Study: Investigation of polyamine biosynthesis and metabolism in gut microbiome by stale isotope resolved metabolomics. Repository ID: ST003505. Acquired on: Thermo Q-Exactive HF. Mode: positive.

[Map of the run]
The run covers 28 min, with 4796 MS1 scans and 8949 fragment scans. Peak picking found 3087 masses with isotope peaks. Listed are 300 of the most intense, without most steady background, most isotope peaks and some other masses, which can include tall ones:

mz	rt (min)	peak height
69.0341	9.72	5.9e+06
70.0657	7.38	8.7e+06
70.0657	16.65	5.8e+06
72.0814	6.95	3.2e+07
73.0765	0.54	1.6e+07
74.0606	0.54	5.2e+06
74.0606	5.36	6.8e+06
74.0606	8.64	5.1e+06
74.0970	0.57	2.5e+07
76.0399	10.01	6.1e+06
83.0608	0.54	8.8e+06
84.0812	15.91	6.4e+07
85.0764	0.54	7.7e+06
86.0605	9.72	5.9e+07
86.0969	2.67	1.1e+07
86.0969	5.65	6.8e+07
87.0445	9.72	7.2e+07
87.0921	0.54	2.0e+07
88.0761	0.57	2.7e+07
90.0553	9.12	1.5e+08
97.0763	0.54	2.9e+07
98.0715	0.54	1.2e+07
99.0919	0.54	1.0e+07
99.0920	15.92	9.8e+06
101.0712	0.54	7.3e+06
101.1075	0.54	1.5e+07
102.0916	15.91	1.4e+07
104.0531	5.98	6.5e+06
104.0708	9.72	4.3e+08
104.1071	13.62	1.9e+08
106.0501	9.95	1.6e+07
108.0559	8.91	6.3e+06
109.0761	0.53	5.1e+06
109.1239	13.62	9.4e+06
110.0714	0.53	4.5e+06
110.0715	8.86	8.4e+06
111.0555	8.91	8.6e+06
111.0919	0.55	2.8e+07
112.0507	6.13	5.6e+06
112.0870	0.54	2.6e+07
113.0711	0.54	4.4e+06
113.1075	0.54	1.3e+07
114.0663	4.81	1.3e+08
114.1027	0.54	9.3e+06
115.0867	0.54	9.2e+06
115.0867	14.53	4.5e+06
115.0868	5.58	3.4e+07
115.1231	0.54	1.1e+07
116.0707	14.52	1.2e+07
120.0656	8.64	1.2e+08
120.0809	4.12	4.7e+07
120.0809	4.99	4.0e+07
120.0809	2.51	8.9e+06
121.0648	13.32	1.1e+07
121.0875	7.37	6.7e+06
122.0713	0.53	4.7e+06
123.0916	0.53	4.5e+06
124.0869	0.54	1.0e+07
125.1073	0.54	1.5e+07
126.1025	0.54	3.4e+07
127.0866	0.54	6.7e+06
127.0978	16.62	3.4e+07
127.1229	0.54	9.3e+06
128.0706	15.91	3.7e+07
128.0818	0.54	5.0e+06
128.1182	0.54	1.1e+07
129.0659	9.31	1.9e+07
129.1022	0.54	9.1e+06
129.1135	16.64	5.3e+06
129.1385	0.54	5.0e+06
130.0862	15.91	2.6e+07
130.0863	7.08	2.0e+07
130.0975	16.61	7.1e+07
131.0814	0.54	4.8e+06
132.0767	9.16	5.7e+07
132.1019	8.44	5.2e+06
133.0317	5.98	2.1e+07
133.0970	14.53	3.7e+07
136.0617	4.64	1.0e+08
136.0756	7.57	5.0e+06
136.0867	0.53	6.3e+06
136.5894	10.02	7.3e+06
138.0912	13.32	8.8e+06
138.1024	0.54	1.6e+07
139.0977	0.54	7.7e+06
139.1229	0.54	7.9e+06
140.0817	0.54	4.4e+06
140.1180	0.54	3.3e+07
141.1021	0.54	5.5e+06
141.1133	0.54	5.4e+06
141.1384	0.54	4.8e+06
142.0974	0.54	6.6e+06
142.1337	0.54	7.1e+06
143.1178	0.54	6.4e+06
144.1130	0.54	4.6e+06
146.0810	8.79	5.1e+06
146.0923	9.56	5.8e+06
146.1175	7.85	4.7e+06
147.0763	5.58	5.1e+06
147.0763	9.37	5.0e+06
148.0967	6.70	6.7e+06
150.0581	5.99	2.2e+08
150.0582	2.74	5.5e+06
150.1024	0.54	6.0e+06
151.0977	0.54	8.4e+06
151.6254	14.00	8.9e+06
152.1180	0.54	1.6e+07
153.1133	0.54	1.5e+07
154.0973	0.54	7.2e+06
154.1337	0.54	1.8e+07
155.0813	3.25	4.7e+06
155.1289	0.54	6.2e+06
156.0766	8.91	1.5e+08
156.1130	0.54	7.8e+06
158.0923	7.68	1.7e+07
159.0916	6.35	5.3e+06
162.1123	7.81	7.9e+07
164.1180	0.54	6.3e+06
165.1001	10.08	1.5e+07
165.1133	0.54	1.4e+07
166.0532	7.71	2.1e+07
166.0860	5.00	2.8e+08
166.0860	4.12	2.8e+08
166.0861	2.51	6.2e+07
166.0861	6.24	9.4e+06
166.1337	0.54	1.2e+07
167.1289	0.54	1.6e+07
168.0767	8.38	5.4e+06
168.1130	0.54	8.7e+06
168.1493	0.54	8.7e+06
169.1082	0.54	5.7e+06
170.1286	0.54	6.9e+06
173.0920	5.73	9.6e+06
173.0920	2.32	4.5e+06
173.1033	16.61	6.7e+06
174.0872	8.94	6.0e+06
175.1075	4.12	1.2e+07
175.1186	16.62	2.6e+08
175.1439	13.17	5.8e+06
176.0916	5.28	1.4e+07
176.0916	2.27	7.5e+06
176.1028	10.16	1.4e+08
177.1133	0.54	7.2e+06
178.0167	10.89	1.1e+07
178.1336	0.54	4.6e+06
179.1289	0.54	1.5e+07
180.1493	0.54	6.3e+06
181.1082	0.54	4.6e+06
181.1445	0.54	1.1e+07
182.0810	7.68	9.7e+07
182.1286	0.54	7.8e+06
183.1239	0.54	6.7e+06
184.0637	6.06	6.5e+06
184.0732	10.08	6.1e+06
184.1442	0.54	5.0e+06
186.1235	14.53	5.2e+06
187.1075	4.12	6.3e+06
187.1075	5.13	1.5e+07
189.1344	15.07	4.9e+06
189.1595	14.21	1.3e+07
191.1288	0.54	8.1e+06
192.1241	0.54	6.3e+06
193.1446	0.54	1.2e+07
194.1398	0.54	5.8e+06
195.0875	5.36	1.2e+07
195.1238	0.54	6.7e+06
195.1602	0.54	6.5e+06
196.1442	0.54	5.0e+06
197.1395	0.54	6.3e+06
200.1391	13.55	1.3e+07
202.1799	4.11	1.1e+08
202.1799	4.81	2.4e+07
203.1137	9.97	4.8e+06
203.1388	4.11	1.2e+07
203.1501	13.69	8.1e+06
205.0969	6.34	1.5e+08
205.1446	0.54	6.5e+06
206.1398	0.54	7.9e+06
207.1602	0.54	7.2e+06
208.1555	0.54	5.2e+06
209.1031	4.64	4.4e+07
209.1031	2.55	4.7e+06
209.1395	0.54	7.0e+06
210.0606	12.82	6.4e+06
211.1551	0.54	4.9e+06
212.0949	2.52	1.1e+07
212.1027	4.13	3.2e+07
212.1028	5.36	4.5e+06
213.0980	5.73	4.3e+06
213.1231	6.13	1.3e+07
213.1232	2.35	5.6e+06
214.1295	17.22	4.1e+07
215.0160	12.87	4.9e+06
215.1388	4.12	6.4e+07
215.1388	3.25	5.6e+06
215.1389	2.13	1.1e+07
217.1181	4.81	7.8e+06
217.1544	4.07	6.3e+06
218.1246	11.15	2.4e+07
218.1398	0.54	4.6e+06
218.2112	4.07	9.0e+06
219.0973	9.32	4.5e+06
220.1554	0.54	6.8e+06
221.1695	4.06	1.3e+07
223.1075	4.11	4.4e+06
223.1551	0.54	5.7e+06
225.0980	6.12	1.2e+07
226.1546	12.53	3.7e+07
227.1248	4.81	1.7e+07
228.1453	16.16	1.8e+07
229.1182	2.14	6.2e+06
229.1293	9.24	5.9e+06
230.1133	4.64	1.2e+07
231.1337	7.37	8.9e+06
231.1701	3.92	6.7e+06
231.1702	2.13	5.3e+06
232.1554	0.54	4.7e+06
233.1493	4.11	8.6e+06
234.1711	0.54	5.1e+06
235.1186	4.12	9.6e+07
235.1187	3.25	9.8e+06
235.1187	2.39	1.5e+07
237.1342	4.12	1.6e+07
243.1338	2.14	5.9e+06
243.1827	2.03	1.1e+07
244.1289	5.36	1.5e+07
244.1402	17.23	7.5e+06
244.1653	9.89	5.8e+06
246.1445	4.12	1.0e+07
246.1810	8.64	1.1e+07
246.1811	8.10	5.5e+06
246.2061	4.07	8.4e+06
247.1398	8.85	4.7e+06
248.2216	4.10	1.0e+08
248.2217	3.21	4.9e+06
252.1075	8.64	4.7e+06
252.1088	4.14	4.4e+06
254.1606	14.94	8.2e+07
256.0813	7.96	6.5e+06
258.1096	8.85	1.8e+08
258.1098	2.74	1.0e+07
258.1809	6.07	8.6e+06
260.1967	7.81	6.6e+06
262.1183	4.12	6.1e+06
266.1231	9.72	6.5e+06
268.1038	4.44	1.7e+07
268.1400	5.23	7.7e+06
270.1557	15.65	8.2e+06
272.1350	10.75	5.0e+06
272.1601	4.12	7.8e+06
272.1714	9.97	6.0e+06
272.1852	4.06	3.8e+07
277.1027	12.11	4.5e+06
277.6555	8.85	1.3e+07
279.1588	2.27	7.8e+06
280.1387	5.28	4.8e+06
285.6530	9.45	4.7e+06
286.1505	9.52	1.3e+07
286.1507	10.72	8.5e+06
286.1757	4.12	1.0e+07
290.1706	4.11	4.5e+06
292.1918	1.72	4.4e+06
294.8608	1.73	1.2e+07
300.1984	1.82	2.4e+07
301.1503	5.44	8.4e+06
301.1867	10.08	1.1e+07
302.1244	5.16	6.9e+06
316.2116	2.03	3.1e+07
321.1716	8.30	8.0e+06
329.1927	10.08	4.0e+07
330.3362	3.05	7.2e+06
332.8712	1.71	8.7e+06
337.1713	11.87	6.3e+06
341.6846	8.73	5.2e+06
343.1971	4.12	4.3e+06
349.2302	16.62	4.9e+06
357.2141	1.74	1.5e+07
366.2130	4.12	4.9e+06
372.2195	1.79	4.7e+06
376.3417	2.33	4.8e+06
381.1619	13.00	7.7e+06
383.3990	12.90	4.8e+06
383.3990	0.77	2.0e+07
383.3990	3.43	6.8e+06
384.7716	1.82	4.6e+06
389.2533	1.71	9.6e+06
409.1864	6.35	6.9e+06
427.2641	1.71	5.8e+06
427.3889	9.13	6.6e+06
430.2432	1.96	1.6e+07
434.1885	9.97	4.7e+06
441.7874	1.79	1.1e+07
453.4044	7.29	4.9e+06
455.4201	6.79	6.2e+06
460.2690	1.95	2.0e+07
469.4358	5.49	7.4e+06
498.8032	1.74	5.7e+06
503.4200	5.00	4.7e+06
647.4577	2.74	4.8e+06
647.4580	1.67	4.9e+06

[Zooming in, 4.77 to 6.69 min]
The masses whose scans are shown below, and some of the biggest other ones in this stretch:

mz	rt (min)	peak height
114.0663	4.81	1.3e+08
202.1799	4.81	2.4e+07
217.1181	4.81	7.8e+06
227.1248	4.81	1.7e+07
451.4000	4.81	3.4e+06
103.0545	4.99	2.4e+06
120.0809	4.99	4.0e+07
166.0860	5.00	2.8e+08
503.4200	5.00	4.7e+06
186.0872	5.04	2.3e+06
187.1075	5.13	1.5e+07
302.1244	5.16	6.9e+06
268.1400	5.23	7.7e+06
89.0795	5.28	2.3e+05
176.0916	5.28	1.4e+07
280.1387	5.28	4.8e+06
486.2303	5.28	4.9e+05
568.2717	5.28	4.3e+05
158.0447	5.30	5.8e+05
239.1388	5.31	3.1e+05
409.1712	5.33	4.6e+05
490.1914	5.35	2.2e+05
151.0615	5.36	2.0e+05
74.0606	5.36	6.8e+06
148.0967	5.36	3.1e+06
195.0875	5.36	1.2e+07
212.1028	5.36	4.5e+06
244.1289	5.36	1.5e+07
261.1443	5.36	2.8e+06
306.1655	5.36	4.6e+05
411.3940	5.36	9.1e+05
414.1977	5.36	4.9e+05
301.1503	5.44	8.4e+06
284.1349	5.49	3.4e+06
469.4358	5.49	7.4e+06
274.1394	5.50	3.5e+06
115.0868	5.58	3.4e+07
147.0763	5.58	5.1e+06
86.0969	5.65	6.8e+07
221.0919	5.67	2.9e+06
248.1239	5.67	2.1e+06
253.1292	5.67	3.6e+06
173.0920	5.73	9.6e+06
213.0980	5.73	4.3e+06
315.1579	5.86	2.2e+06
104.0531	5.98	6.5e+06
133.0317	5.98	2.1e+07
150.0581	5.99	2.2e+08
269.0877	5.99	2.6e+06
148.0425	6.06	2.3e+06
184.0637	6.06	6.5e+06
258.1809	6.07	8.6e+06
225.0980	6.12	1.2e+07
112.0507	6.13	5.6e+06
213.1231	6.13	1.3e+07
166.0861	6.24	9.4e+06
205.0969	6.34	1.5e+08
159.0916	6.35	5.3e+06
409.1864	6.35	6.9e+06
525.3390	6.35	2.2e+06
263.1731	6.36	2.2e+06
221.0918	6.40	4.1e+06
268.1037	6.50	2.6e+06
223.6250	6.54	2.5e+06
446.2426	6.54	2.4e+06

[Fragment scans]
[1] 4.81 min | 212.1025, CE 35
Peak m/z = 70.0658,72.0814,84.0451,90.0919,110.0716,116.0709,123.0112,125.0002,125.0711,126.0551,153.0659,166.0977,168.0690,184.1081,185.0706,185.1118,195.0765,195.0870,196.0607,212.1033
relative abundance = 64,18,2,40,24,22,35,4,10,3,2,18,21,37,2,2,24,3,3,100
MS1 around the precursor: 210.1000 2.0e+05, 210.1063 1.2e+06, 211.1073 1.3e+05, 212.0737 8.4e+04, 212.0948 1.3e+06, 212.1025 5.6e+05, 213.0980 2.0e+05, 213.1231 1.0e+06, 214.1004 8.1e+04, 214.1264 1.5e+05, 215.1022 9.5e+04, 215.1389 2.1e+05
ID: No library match. Ranked ion formulas (unconfirmed): C9H14N3O3+, score 0.97. If right, neutral C9H13N3O3, [M+H]+. Mass differences fit NH3 to 195.0765, CO to 184.1081. Fragments with one fitting formula: 166.0977 C8H12N3O+, 116.0709 C5H10NO2+, 110.0716 C5H8N3+, 90.0919 C4H12NO+, 70.0658 C4H8N+. Often a marker: 110.0716 (histidine immonium), 70.0658 (proline immonium); isomers are possible. The spectrum may be mixed.

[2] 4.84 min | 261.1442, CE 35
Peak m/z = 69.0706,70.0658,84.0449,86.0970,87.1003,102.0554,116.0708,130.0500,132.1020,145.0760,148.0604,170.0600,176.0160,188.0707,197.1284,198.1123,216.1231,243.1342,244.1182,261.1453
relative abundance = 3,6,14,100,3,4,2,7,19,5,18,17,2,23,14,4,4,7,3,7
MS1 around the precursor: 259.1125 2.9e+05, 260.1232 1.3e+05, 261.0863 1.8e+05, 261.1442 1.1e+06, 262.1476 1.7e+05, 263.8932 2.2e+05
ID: [M+H]+ of C11H20N2O5; probably Leu-Glu, CC(C)CC(N)C(=O)NC(CCC(=O)O)C(=O)O or a near isomer. Estimated probability 0.81. Class: Carboxylic acids and derivatives.

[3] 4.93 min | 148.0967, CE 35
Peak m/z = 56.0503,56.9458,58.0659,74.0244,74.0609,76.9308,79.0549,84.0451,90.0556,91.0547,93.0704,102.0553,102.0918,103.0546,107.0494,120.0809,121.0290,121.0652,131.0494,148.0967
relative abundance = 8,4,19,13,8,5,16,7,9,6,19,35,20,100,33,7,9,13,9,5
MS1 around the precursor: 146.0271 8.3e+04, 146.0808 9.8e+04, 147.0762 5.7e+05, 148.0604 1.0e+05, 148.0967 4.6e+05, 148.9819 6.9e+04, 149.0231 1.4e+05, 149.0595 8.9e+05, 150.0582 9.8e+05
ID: Ion formula C6H14NO3+; adduct and structure open. Some main peaks are unassigned, so the spectrum may be mixed.

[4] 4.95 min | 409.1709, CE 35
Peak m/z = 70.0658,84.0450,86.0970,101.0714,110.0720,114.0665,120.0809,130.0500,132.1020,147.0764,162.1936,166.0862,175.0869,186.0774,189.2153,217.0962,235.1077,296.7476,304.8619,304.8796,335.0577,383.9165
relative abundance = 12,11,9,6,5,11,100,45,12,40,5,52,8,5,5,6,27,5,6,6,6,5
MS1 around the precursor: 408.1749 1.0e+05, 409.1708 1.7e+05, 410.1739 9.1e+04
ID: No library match. No formula scored well. Fragments with one fitting formula: 147.0764 C5H11N2O3+, 132.1020 C6H14NO2+, 130.0500 C5H8NO3+, 120.0809 C8H10N+, 70.0658 C4H8N+. Often a marker: 120.0809 (phenylalanine immonium); isomers are possible.

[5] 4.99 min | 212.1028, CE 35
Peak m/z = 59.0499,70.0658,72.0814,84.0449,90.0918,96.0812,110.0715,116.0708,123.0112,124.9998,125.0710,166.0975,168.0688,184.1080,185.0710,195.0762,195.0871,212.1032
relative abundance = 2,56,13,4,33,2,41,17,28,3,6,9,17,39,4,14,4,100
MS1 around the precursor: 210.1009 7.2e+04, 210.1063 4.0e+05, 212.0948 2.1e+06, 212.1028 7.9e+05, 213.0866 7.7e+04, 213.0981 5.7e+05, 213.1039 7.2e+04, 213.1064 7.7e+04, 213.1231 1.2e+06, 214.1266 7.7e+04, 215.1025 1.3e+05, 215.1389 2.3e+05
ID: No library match. Ranked ion formulas (unconfirmed): C9H14N3O3+, score 0.96. If right, neutral C9H13N3O3, [M+H]+. Mass differences fit CO to 184.1080. Fragments with one fitting formula: 116.0708 C5H10NO2+, 110.0715 C5H8N3+, 90.0918 C4H12NO+, 72.0814 C4H10N+, 70.0658 C4H8N+. Often a marker: 110.0715 (histidine immonium), 70.0658 (proline immonium); isomers are possible. The spectrum may be mixed.

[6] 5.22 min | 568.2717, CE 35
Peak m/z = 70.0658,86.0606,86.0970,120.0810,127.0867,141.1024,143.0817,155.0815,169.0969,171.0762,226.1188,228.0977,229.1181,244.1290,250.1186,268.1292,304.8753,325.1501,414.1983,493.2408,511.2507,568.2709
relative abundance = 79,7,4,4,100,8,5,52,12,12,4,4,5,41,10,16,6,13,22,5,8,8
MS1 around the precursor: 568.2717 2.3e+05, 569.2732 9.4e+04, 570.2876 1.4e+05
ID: Ion C24H38N7O9+, likely [M+H]+ of C24H37N7O9; structure open. Estimated probability 0.93.

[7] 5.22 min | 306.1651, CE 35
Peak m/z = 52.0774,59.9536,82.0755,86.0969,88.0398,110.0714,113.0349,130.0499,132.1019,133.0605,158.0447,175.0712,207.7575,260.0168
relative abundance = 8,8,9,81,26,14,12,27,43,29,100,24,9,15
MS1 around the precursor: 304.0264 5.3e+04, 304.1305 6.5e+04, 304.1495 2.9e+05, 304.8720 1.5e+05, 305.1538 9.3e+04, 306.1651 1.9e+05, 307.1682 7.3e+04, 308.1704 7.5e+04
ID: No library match. No formula scored well. Fragments with one fitting formula: 132.1019 C6H14NO2+, 130.0499 C5H8NO3+, 110.0714 C5H8N3+, 88.0398 C3H6NO2+, 86.0969 C5H12N+. Often a marker: 86.0969 (leucine or isoleucine immonium); isomers are possible.

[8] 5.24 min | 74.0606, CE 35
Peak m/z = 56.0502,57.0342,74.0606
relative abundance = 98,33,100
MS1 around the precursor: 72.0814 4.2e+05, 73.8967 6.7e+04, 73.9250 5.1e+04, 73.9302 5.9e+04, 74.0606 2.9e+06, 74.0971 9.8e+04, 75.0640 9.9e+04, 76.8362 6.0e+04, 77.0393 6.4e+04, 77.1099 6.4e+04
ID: Best ion formula, uncertain: C3H8NO+. Estimated probability 0.89.
Structure candidates for C3H7NO [M+H]+, most likely first:
- 2-aminoprop-2-en-1-ol, C=C(N)CO (0.15)
- N-Methylacetamide, CNC(C)=O (0.11)
- Propanamide, CCC(N)=O (0.09)
- 3-aminoprop-2-en-1-ol, NC=CCO (0.08)
- Aminoacetone, CC(=O)CN (0.07)
- none of these (0.50)

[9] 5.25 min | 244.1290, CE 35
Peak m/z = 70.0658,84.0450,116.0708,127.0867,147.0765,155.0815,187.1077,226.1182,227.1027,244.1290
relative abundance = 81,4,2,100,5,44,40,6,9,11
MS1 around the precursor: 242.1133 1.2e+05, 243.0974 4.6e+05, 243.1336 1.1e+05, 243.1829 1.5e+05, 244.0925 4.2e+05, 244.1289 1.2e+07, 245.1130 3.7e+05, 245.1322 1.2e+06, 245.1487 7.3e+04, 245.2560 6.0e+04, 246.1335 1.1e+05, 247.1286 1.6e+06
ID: Ion formula C10H18N3O4+; adduct and structure open. Estimated probability 1.00. Class: Polypeptides. Possibly formed in the source.

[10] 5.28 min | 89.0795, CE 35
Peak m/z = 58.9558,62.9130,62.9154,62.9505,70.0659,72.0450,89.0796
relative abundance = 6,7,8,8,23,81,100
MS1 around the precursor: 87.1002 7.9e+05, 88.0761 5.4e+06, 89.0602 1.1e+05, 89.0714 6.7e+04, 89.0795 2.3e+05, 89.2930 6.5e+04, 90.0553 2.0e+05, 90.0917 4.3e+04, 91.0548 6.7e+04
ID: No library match. No formula scored well. The spectrum may be mixed.

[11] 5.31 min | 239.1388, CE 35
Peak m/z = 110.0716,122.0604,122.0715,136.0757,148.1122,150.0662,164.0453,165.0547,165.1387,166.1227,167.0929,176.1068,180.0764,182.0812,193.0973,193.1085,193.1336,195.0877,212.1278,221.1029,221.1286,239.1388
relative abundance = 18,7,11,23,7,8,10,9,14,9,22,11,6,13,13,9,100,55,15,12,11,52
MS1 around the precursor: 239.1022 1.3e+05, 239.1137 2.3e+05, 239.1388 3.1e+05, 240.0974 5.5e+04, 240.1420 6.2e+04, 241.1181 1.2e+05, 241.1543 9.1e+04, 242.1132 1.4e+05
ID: [M+H]+ of C12H18N2O3; probably NCCCNC(Cc1ccc(O)cc1)C(=O)O or a near isomer. Estimated probability 0.82. The spectrum may be mixed.
Structure candidates for C12H18N2O3 [M+H]+, most likely first:
- NCCCNC(Cc1ccc(O)cc1)C(=O)O (0.41)
- none of these (0.59)

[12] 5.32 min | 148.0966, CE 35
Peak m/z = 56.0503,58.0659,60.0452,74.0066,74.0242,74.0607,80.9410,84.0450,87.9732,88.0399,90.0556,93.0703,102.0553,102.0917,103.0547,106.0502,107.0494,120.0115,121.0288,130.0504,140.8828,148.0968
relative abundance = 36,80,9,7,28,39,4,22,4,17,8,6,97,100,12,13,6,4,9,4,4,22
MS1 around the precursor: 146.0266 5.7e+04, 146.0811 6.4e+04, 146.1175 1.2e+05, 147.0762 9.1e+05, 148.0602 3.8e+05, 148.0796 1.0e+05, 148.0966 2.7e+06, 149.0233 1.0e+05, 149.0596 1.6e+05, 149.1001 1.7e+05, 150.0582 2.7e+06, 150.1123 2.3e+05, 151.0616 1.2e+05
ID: Ion formula C6H14NO3+; adduct and structure open. Estimated probability 1.00.

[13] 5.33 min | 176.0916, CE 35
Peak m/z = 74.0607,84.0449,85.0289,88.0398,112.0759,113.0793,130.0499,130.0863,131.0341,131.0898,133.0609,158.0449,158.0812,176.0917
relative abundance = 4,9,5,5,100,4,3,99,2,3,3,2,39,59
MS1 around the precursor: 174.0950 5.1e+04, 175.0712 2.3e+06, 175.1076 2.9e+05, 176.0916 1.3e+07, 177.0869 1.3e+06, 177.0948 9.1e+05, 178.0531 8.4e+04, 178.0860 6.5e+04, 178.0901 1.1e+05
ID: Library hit: CCNC(CCC(=O)O)C(=O)O; C7H13NO4; [M+H]+.

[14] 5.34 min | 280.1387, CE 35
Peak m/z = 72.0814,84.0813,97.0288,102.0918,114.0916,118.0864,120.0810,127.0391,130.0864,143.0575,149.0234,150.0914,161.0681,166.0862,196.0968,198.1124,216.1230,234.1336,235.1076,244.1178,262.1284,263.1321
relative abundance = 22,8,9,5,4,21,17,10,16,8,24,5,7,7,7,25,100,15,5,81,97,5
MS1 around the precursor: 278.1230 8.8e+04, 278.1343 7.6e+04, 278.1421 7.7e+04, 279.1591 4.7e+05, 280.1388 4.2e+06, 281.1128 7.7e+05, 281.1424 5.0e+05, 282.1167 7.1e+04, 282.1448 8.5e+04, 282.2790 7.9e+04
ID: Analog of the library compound (CC(C)(C)C(N)C(=O)OCC(=O)C(O)C(O)C(O)CO); mass difference -14.0157, -CH2. That gives C11H21NO7 ([M+H]+). The link is tentative.

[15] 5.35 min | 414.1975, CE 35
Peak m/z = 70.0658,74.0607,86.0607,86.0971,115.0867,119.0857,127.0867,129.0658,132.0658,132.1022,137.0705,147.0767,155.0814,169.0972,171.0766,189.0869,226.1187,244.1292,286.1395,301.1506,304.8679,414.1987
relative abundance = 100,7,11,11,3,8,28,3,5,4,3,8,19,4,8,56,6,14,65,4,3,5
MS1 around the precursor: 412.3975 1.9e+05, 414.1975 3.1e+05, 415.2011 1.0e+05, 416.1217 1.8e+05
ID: Appears at about the same time as scan 6, which has this ion among its fragments, so it may be a piece formed before the scan. Going by this scan only: Ion C17H28N5O7+, likely [M+H]+ of C17H27N5O7; structure open. Estimated probability 0.85.

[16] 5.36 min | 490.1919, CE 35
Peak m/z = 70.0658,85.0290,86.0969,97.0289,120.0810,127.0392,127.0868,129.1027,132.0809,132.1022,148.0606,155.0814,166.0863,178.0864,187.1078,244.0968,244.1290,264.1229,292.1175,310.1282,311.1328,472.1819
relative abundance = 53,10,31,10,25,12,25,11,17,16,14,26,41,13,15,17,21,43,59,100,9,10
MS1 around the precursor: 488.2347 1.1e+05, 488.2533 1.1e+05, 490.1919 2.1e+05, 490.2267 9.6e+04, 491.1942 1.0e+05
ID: Ion C21H32NO12+, likely [M+H]+ of C21H31NO12; structure open. Estimated probability 0.93.
Structure candidates for C21H31NO12 [M+H]+, most likely first:
- O=C(O)C(Cc1ccccc1)NCC1(O)OCC(O)C(OC2OC(CO)C(O)C(O)C2O)C1O (0.19)
- O=C(O)C(Cc1ccccc1)NCC1(O)OC(CO)C(OC2OC(CO)C(O)C(O)C2O)C1O (in silico) (0.05)
- none of these (0.76)

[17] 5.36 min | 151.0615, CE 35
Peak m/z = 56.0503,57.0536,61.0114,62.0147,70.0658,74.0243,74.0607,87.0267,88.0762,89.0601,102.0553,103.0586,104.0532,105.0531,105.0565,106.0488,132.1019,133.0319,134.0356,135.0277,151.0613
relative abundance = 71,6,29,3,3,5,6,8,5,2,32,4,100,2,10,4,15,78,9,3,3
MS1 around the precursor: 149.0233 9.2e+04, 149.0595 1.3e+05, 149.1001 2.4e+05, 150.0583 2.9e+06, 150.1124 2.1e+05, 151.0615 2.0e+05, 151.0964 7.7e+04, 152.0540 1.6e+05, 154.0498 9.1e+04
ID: Likely Methionine, CSCCC(N)C(=O)O (C5H11NO2S, [M+H]+). The selected precursor is its M+1 isotope peak. Estimated probability 0.86.

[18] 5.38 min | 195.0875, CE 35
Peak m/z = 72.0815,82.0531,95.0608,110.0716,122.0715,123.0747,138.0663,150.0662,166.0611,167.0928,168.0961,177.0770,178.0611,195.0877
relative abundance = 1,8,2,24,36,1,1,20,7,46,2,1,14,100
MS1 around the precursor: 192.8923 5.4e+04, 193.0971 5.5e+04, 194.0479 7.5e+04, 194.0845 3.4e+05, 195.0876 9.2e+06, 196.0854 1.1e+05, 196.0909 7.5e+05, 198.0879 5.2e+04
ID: Ion formula C8H11N4O2+; adduct and structure open. Estimated probability 1.00. Class: Carboxylic acids and derivatives.

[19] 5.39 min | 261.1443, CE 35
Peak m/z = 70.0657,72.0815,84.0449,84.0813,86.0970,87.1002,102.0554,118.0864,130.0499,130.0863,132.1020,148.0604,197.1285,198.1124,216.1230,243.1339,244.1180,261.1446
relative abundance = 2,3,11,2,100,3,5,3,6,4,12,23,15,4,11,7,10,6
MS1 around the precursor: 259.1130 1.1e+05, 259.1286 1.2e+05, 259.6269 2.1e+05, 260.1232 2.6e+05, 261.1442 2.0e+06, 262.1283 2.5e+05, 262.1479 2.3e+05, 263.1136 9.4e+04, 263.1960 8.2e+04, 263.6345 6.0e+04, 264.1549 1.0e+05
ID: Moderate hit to Leu-Glu, CC(C)CC(N)C(=O)NC(CCC(=O)O)C(=O)O; C11H20N2O5 as [M+H]+. The formula is firmer than the structure. The spectrum does not separate it from Isoleucylglutamate (CCC(C)C(N)C(=O)NC(CCC(=O)O)C(=O)O). Belongs to Carboxylic acids and derivatives.

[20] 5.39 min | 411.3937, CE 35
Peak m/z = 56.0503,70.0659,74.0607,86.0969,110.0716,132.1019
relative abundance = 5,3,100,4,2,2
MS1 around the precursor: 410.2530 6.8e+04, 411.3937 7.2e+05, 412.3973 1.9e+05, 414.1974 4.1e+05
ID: Formula C25H50N2O2 ([M+H]+), rings plus double bonds: 2. No structure assigned.

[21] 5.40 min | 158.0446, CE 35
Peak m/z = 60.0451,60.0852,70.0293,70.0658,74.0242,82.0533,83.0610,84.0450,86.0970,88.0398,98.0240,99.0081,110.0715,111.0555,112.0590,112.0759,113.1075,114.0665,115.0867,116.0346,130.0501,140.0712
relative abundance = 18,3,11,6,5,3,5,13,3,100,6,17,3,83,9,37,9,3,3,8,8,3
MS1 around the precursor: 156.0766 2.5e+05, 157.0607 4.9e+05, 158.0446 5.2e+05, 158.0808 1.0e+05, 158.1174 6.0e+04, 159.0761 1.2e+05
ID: Ion formula C6H8NO4+; adduct and structure open. Estimated probability 0.99.

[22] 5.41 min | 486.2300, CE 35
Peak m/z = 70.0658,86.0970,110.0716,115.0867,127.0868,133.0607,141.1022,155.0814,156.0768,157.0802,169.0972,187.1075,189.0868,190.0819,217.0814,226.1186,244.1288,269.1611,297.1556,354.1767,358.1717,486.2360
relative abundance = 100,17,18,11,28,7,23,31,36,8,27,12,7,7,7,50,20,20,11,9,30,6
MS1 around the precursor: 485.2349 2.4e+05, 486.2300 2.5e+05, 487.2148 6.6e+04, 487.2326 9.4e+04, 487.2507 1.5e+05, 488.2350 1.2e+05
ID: Ion C19H32N7O8+, likely [M+H]+ of C19H31N7O8; structure open. Estimated probability 0.96. Class: Polypeptides.
Structure candidates for C19H31N7O8 [M+H]+, most likely first:
- CC(N)C(=O)NCC(=O)N1CCCC1C(=O)NC(C)C(=O)NCC(=O)NC(CC(N)=O)C(=O)O (in silico) (0.11)
- none of these (0.89)

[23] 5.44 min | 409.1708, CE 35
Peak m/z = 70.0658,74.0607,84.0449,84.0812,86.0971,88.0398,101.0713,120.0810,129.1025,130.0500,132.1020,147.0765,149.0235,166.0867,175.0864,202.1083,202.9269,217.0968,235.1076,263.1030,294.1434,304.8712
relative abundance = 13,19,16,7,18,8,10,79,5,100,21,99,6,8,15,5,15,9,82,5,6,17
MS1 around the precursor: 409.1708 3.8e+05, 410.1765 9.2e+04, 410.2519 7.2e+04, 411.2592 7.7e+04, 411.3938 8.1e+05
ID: [M+H]+ of C18H24N4O7; a weak lead is Asp-Phe-Gln, NC(=O)CCC(NC(=O)C(Cc1ccccc1)NC(=O)C(N)CC(=O)O)C(=O)O or something close to it. Estimated probability 0.66.

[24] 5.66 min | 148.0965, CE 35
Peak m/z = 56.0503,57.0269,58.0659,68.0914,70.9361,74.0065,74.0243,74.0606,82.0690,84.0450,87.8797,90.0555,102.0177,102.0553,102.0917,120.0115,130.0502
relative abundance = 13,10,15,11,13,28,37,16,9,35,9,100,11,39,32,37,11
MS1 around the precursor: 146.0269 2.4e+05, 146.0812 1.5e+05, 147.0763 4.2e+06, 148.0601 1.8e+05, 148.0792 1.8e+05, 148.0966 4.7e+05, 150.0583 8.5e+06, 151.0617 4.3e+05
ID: Ion formula C6H14NO3+; adduct and structure open. Estimated probability 1.00.

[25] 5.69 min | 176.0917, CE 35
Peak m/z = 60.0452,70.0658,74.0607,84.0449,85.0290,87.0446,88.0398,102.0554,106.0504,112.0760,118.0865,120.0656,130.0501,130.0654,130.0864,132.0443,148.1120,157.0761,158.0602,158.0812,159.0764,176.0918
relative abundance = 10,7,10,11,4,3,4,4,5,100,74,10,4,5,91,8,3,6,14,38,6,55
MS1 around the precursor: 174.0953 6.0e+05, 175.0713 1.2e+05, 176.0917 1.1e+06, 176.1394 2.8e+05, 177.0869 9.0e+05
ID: Ion C7H14NO4+, likely [M+H]+ of C7H13NO4; structure open. Estimated probability 0.98.

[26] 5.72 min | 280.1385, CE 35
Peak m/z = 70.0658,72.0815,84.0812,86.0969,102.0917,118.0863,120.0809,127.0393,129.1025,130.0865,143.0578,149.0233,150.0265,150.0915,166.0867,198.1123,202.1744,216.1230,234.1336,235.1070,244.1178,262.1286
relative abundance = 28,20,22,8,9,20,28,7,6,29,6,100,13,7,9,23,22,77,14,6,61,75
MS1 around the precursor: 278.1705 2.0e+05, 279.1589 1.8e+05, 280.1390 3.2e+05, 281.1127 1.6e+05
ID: Ion C11H22NO7+, likely [M+H]+ of C11H21NO7; structure open. Estimated probability 0.98. Class: Carboxylic acids and derivatives.

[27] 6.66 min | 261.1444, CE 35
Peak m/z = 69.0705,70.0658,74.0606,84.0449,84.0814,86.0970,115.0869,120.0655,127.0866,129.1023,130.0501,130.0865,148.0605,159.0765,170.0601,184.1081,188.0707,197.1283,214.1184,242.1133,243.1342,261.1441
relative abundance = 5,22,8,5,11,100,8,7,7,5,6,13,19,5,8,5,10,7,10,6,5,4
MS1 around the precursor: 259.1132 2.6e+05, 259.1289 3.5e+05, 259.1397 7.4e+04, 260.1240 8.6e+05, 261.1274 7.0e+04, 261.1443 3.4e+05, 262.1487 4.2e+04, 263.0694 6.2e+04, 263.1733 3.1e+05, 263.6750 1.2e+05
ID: Level 3: C11H20N2O5 | [M+H]+ | Leu-Glu or isomer | CC(C)CC(N)C(=O)NC(CCC(=O)O)C(=O)O. Class: Organic acids and derivatives > Carboxylic acids and derivatives.

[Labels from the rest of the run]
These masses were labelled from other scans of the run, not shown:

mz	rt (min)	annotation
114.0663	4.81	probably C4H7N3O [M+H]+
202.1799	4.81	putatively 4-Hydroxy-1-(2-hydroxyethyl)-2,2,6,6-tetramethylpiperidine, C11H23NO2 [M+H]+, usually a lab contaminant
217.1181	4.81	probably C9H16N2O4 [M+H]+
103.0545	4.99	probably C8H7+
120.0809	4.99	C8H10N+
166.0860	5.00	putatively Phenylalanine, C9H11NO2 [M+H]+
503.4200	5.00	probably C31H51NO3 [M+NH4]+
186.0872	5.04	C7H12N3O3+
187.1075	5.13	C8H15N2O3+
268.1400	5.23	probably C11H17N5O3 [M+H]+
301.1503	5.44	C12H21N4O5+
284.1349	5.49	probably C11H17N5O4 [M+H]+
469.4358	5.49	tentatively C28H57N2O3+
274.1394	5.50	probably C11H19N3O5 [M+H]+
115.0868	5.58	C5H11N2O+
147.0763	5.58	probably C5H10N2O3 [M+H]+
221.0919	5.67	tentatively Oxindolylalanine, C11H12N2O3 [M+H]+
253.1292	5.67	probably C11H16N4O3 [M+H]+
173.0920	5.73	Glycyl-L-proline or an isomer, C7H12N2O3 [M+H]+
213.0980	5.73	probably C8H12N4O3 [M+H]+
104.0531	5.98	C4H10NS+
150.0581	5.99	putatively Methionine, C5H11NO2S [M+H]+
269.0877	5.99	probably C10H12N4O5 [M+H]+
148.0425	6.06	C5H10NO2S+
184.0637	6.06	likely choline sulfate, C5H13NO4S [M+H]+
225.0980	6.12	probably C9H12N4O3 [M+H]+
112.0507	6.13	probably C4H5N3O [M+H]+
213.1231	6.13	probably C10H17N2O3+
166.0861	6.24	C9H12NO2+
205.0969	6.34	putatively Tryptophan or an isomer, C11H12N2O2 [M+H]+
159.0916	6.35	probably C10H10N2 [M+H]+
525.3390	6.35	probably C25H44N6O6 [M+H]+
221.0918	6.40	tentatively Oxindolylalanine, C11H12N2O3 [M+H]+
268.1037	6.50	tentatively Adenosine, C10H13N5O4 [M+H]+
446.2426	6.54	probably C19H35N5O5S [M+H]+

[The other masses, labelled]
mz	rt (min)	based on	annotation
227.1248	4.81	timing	probably [2M+H]+ of the molecule that gives 114.0663 (C4H7N3O)
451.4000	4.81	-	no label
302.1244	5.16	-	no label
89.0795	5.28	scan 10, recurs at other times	no label (perhaps background, or a peak's tail)
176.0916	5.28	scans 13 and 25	putatively CCNC(CCC(=O)O)C(=O)O, C7H13NO4 [M+H]+
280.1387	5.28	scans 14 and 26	probably C11H21NO7 [M+H]+
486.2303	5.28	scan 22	probably C19H31N7O8 [M+H]+
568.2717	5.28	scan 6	probably C24H37N7O9 [M+H]+
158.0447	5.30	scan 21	C6H8NO4+
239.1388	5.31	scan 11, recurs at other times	likely NCCCNC(Cc1ccc(O)cc1)C(=O)O or an isomer, C12H18N2O3 [M+H]+ (the spectrum may be mixed) (perhaps background, or a peak's tail)
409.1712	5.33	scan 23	tentatively Asp-Phe-Gln or an isomer, C18H24N4O7 [M+H]+
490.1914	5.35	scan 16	probably C21H31NO12 [M+H]+
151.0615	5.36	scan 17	perhaps an isotope peak of C5H12NO2S+
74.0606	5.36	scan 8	tentatively C3H8NO+
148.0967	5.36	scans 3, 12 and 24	probably C6H14NO3+ (the spectrum may be mixed)
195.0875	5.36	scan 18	C8H11N4O2+
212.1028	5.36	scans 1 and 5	no label
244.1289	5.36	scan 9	C10H18N3O4+
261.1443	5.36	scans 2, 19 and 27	likely Leu-Glu or an isomer, C11H20N2O5 [M+H]+
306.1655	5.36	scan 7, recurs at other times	no label (perhaps background, or a peak's tail)
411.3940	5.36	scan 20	probably C25H50N2O2 [M+H]+
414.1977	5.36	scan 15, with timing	C17H28N5O7+, probably an in-source fragment of the molecule that gives 568.2717 (C24H37N7O9)
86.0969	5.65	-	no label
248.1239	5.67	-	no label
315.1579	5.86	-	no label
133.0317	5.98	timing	probably [M+H-NH3]+ of the molecule that gives 150.0581 (putatively Methionine)
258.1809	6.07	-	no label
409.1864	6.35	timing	probably [2M+H]+ of the molecule that gives 205.0969 (putatively Tryptophan or an isomer)
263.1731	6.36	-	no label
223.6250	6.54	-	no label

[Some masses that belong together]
- At 4.81 min, 2 masses probably come from one molecule, C4H7N3O: 114.0663 [M+H]+ and 227.1248 [2M+H]+.
- At 5.28 min, 2 masses probably come from one molecule, C24H37N7O9: 568.2717 [M+H]+ and 414.1977 fragment.
- At 5.99 min, 2 masses probably come from one molecule, putatively Methionine (C5H11NO2S): 150.0581 [M+H]+ and 133.0317 [M+H-NH3]+.
- At 6.34 min, 2 masses probably come from one molecule, putatively Tryptophan or an isomer (C11H12N2O2): 205.0969 [M+H]+ and 409.1864 [2M+H]+.